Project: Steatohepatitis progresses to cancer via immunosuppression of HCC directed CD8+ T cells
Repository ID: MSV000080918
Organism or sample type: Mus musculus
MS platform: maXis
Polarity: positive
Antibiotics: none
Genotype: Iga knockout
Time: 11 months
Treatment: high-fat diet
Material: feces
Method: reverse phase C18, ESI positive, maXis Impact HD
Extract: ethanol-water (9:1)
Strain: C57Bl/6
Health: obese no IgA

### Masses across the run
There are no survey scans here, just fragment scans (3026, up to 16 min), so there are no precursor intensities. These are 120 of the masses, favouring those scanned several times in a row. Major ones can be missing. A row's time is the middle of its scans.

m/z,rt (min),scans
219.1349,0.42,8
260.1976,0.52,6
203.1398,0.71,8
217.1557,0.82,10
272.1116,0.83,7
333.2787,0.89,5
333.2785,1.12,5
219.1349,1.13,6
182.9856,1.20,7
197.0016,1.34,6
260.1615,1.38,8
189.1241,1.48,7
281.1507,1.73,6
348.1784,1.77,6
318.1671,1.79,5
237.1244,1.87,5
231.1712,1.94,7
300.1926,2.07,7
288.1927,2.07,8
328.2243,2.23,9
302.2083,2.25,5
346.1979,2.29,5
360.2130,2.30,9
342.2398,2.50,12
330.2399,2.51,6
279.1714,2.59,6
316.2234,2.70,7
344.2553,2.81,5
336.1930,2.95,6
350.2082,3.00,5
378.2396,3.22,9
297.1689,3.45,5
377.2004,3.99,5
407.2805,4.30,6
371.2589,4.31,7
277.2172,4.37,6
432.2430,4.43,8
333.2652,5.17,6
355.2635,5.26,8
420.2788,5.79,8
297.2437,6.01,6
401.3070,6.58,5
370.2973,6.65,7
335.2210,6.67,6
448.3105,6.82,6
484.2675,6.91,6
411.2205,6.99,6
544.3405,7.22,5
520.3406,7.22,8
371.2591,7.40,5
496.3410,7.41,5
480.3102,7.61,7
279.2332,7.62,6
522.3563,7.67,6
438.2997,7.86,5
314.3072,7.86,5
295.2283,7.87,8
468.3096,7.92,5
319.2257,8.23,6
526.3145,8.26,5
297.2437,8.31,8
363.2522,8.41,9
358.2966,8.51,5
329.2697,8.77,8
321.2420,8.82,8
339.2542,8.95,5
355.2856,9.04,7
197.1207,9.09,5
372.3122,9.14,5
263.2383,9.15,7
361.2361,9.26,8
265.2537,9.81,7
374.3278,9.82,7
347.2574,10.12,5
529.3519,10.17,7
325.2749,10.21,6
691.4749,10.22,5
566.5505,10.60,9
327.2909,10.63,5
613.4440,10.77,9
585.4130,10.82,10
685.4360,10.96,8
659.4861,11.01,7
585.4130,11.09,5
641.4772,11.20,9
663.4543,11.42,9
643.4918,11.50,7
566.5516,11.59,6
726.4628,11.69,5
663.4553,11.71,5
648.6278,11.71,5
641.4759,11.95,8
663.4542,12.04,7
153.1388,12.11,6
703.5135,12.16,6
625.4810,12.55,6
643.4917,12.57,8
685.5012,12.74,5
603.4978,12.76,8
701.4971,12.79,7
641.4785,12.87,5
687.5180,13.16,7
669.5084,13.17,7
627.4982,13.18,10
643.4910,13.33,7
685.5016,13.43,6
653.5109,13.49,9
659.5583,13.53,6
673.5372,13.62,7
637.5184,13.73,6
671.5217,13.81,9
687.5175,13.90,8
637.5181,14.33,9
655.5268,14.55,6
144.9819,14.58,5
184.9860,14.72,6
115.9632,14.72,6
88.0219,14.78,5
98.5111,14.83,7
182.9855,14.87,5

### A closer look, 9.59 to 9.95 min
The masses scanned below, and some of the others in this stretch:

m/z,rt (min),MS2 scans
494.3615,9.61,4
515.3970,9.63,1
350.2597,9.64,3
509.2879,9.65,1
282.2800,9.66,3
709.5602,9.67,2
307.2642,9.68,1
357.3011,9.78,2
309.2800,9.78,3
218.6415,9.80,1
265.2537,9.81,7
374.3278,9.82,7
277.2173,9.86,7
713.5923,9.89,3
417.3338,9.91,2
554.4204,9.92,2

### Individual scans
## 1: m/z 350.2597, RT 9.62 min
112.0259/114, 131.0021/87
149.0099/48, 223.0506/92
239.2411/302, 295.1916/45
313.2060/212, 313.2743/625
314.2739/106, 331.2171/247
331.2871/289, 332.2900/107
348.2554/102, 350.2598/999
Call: Unassigned.

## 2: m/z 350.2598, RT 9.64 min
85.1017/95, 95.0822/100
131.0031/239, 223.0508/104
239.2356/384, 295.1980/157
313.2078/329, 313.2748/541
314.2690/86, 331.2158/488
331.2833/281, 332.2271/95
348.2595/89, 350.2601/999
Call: By mass alone: 85.1017 C6H13+.

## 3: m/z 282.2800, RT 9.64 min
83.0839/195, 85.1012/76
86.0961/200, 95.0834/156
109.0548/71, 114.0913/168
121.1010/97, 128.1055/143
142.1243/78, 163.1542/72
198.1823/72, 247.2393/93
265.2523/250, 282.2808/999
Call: The ion is C18H36NO+.

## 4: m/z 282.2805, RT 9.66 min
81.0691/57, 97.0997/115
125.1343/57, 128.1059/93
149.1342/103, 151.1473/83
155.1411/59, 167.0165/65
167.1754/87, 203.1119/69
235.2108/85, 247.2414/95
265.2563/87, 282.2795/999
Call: The ion is C18H36NO+.

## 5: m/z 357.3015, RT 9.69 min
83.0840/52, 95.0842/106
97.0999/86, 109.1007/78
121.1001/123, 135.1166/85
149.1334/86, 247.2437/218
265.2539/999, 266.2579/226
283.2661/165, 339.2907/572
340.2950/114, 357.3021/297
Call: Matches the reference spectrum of MG 18:1: C21H40O4, ion [M+H]+. Class: monoacylglycerol.
Peaks:
- 357.3021: C21H41O4+ precursor
- 339.2907: C21H39O3+ loss of H2O
- 265.2539: C18H33O+ loss of C3H8O3
- 247.2437: C18H31+
- 149.1334: C11H17+
- 135.1166: C10H15+
- 121.1001: C9H13+
- 109.1007: C8H13+

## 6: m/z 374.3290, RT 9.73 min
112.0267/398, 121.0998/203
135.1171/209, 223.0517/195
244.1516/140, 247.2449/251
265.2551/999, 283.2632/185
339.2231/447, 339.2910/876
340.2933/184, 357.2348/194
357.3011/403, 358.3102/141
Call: Comes out with scan 5, and together they fit one molecule, C21H40O4, as [M+H]+ there and [M+NH4]+ here. That would make the ion C21H44NO4+.

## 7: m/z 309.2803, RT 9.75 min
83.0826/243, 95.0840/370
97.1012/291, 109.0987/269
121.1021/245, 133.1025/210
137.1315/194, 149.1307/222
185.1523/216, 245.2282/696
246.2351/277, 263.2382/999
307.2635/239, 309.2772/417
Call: Likely formula C20H36O2 ([M+H]+, ion C20H37O2+).

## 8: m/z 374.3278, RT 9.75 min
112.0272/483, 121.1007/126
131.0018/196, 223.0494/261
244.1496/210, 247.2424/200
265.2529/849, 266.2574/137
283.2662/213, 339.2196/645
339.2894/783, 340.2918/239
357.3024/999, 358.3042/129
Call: Appears at about the same time as scan 5, and the two masses fit one molecule, C21H40O4, as [M+H]+ there and [M+NH4]+ here. That would make the ion C21H44NO4+.

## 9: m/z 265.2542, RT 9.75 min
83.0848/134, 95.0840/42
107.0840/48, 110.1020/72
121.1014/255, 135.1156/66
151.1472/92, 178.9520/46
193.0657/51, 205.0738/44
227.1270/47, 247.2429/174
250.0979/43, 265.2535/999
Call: The ion is C18H33O+.

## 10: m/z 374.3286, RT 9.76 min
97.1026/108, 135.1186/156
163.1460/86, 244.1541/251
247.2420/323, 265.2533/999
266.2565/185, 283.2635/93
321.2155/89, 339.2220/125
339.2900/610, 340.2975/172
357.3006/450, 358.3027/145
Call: Elutes with scan 5, and the two masses fit one molecule, C21H40O4, as [M+H]+ there and [M+NH4]+ here. That would make the ion C21H44NO4+.
Peaks:
- 357.3006: C21H41O4+ loss of NH3
- 339.2900: C21H39O3+ loss of H2O + NH3
- 283.2635: C18H35O2+ loss of C3H9NO2
- 265.2533: C18H33O+
- 247.2420: C18H31+

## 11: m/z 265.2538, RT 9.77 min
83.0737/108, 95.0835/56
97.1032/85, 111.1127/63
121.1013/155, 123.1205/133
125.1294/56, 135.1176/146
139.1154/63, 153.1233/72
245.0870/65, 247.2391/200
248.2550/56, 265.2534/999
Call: The ion is C18H33O+. May be an in-source fragment.

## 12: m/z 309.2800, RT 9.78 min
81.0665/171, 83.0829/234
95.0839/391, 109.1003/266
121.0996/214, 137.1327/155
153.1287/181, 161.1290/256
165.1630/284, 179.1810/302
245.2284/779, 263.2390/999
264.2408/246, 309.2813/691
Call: The ion is C20H37O2+. A better scan would help confirm this.

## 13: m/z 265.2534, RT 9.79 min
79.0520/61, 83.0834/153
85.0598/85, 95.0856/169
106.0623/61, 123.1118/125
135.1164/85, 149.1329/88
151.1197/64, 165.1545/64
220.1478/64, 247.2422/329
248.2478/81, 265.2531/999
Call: The ion is C18H33O+. May be an in-source fragment.

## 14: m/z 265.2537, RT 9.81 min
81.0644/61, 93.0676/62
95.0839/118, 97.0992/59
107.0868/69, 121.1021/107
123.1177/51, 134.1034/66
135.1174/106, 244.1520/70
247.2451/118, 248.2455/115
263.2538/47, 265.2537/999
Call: The ion is C18H33O+. May be an in-source fragment.

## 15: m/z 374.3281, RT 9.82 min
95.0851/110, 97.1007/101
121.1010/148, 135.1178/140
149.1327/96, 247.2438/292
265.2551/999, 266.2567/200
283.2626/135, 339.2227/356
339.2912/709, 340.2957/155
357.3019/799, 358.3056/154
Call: Appears at about the same time as scan 5, and together they fit one molecule, C21H40O4, as [M+H]+ there and [M+NH4]+ here. The ion is then C21H44NO4+.
Peaks:
- 357.3019: C21H41O4+ loss of NH3
- 339.2912: C21H39O3+ loss of H2O + NH3
- 283.2626: C18H35O2+ loss of C3H9NO2
- 247.2438: C18H31+
- 149.1327: C11H17+
- 135.1178: C10H15+
- 121.1010: C9H13+
- 97.1007: C7H13+
- 95.0851: C7H11+

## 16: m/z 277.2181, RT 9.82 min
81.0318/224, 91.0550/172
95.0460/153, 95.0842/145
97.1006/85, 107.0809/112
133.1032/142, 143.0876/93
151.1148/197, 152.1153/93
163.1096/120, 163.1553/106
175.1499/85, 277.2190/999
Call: By mass alone: 91.0550 C7H7+.

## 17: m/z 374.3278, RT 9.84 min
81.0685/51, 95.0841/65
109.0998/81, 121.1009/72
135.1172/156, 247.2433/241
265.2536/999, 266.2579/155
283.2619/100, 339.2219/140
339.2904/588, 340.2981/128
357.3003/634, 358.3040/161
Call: Elutes with scan 5, and together they fit one molecule, C21H40O4, as [M+H]+ there and [M+NH4]+ here. Lipid MG 18:1 (C21H40O4, [M+NH4]+); chains and positions are not fixed.
Peaks:
- 357.3003: C21H41O4+ loss of NH3
- 339.2904: C21H39O3+ loss of H2O + NH3
- 283.2619: C18H35O2+ loss of C3H9NO2
- 265.2536: C18H33O+
- 247.2433: C18H31+
- 135.1172: C10H15+
- 121.1009: C9H13+

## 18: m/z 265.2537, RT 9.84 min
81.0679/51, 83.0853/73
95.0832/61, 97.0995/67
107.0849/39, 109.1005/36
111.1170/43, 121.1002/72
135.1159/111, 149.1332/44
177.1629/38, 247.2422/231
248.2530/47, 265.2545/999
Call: The ion is C18H33O+. Likely class: Fatty Acyls. May be an in-source fragment.
Peaks:
- 265.2545: C18H33O+ precursor
- 247.2422: C18H31+ loss of H2O
- 177.1629: C13H21+ loss of C5H12O
- 149.1332: C11H17+ loss of C7H16O
- 135.1159: C10H15+ loss of C8H18O
- 121.1002: C9H13+ loss of C9H20O
- 111.1170: C8H15+ loss of C10H18O
- 109.1005: C8H13+ loss of C10H20O
- 107.0849: C8H11+ loss of C10H22O
- 83.0853: C6H11+ loss of C12H22O

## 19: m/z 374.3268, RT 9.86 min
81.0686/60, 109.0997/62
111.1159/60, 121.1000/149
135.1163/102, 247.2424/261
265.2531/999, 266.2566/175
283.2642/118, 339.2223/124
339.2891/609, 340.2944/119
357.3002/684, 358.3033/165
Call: Comes out with scan 5, and the two masses fit one molecule, C21H40O4, as [M+H]+ there and [M+NH4]+ here. Lipid MG 18:1 (C21H40O4, [M+NH4]+); chains and positions are not fixed.
Peaks:
- 357.3002: C21H41O4+ loss of NH3
- 339.2891: C21H39O3+ loss of H2O + NH3
- 283.2642: C18H35O2+ loss of C3H9NO2
- 265.2531: C18H33O+
- 247.2424: C18H31+
- 135.1163: C10H15+
- 111.1159: C8H15+

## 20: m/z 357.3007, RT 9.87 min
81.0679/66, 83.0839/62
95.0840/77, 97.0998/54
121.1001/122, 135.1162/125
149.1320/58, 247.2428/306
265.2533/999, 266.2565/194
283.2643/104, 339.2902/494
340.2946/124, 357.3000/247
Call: MG 18:1, C21H40O4, [M+H]+ (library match). Compound class: monoacylglycerol.
Peaks:
- 357.3000: C21H41O4+ precursor
- 339.2902: C21H39O3+ loss of H2O
- 283.2643: C18H35O2+ loss of C3H6O2
- 265.2533: C18H33O+ loss of C3H8O3
- 247.2428: C18H31+
- 149.1320: C11H17+
- 135.1162: C10H15+
- 121.1001: C9H13+

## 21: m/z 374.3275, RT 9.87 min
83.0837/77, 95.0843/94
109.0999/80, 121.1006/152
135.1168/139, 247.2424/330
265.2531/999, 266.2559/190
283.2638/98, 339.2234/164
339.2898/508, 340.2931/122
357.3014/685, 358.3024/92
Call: Elutes with scan 5, and the two masses fit one molecule, C21H40O4, as [M+H]+ there and [M+NH4]+ here. Lipid MG 18:1 (C21H40O4, [M+NH4]+); chains and positions are not fixed.
Peaks:
- 357.3014: C21H41O4+ loss of NH3
- 339.2898: C21H39O3+ loss of H2O + NH3
- 283.2638: C18H35O2+ loss of C3H9NO2
- 265.2531: C18H33O+
- 247.2424: C18H31+
- 135.1168: C10H15+
- 121.1006: C9H13+

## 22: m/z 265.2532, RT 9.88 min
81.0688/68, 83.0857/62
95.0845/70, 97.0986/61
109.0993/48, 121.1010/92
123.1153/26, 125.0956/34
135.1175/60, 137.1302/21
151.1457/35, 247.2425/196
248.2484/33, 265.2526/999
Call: The ion is C18H33O+. Likely class: Fatty Acyls. May be an in-source fragment.
Peaks:
- 265.2526: C18H33O+ precursor
- 247.2425: C18H31+ loss of H2O
- 135.1175: C10H15+ loss of C8H18O
- 125.0956: C8H13O+ loss of C10H20
- 121.1010: C9H13+ loss of C9H20O
- 95.0845: C7H11+ loss of C11H22O
- 83.0857: C6H11+ loss of C12H22O
- 81.0688: C6H9+ loss of C12H24O

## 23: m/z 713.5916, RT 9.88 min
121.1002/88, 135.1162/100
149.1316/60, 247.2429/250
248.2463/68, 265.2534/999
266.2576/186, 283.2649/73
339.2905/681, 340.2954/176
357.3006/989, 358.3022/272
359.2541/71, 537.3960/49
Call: The ion is C42H81O8+. Likely class: Glycerolipids.
Peaks:
- 357.3006: C21H41O4+
- 339.2905: C21H39O3+
- 283.2649: C18H35O2+
- 265.2534: C18H33O+
- 247.2429: C18H31+
- 149.1316: C11H17+
- 135.1162: C10H15+
- 121.1002: C9H13+

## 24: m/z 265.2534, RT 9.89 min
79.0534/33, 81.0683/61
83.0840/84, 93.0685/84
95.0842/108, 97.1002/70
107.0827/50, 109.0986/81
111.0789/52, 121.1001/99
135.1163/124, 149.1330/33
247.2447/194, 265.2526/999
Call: The ion is C18H33O+. A better scan would help confirm this.

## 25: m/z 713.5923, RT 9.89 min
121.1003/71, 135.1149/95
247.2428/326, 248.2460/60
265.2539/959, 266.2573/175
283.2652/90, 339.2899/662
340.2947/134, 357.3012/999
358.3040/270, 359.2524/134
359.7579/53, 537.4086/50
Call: The ion is C42H81O8+. Likely class: Glycerolipids.
Peaks:
- 357.3012: C21H41O4+
- 339.2899: C21H39O3+
- 283.2652: C18H35O2+
- 265.2539: C18H33O+
- 247.2428: C18H31+
- 121.1003: C9H13+

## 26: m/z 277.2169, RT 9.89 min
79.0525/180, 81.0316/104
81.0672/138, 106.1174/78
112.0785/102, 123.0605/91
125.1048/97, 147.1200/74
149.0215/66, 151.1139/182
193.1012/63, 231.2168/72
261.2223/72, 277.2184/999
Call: Best ion formula, uncertain: C18H29O2+.

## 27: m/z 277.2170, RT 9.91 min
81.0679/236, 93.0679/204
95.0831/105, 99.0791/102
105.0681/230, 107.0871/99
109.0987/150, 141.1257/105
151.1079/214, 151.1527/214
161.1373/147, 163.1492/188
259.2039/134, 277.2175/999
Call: The ion is C18H29O2+. Some main peaks are unassigned, so the spectrum may be mixed.

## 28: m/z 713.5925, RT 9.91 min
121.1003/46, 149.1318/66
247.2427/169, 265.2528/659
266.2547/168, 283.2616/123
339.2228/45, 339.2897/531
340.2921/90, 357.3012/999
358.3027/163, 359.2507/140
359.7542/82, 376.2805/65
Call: The ion is C42H81O8+. Likely class: Glycerolipids.
Peaks:
- 357.3012: C21H41O4+
- 339.2897: C21H39O3+
- 283.2616: C18H35O2+
- 265.2528: C18H33O+
- 247.2427: C18H31+
- 149.1318: C11H17+
- 121.1003: C9H13+

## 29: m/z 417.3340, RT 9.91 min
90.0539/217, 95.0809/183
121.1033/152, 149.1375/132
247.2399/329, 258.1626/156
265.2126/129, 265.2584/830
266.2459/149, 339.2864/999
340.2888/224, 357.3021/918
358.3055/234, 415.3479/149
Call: Mass differences fit C6H6 to 339.2864. By mass alone: 90.0539 C3H8NO2+.

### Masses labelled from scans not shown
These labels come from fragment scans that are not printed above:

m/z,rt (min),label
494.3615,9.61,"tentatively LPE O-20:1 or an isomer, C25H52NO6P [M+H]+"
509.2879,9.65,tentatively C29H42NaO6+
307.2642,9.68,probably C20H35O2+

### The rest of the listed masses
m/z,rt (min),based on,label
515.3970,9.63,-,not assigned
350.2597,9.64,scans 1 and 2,not assigned
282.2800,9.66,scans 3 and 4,probably C18H36NO+
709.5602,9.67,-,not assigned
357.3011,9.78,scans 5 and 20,"putatively MG 18:1, C21H40O4 [M+H]+"
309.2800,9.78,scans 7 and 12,probably C20H36O2 [M+H]+
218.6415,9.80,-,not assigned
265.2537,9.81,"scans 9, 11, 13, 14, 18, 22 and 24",probably C18H33O+
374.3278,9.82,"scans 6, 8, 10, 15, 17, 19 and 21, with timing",probably [M+NH4]+ of the molecule that gives 357.3011 (putatively MG 18:1)
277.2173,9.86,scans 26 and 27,tentatively C18H29O2+
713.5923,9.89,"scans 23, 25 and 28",C42H81O8+
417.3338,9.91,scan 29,not assigned
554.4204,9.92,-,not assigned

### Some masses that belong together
- At 9.78 min, 2 masses probably come from one molecule, putatively MG 18:1 (C21H40O4): 357.3011 [M+H]+ and 374.3278 [M+NH4]+.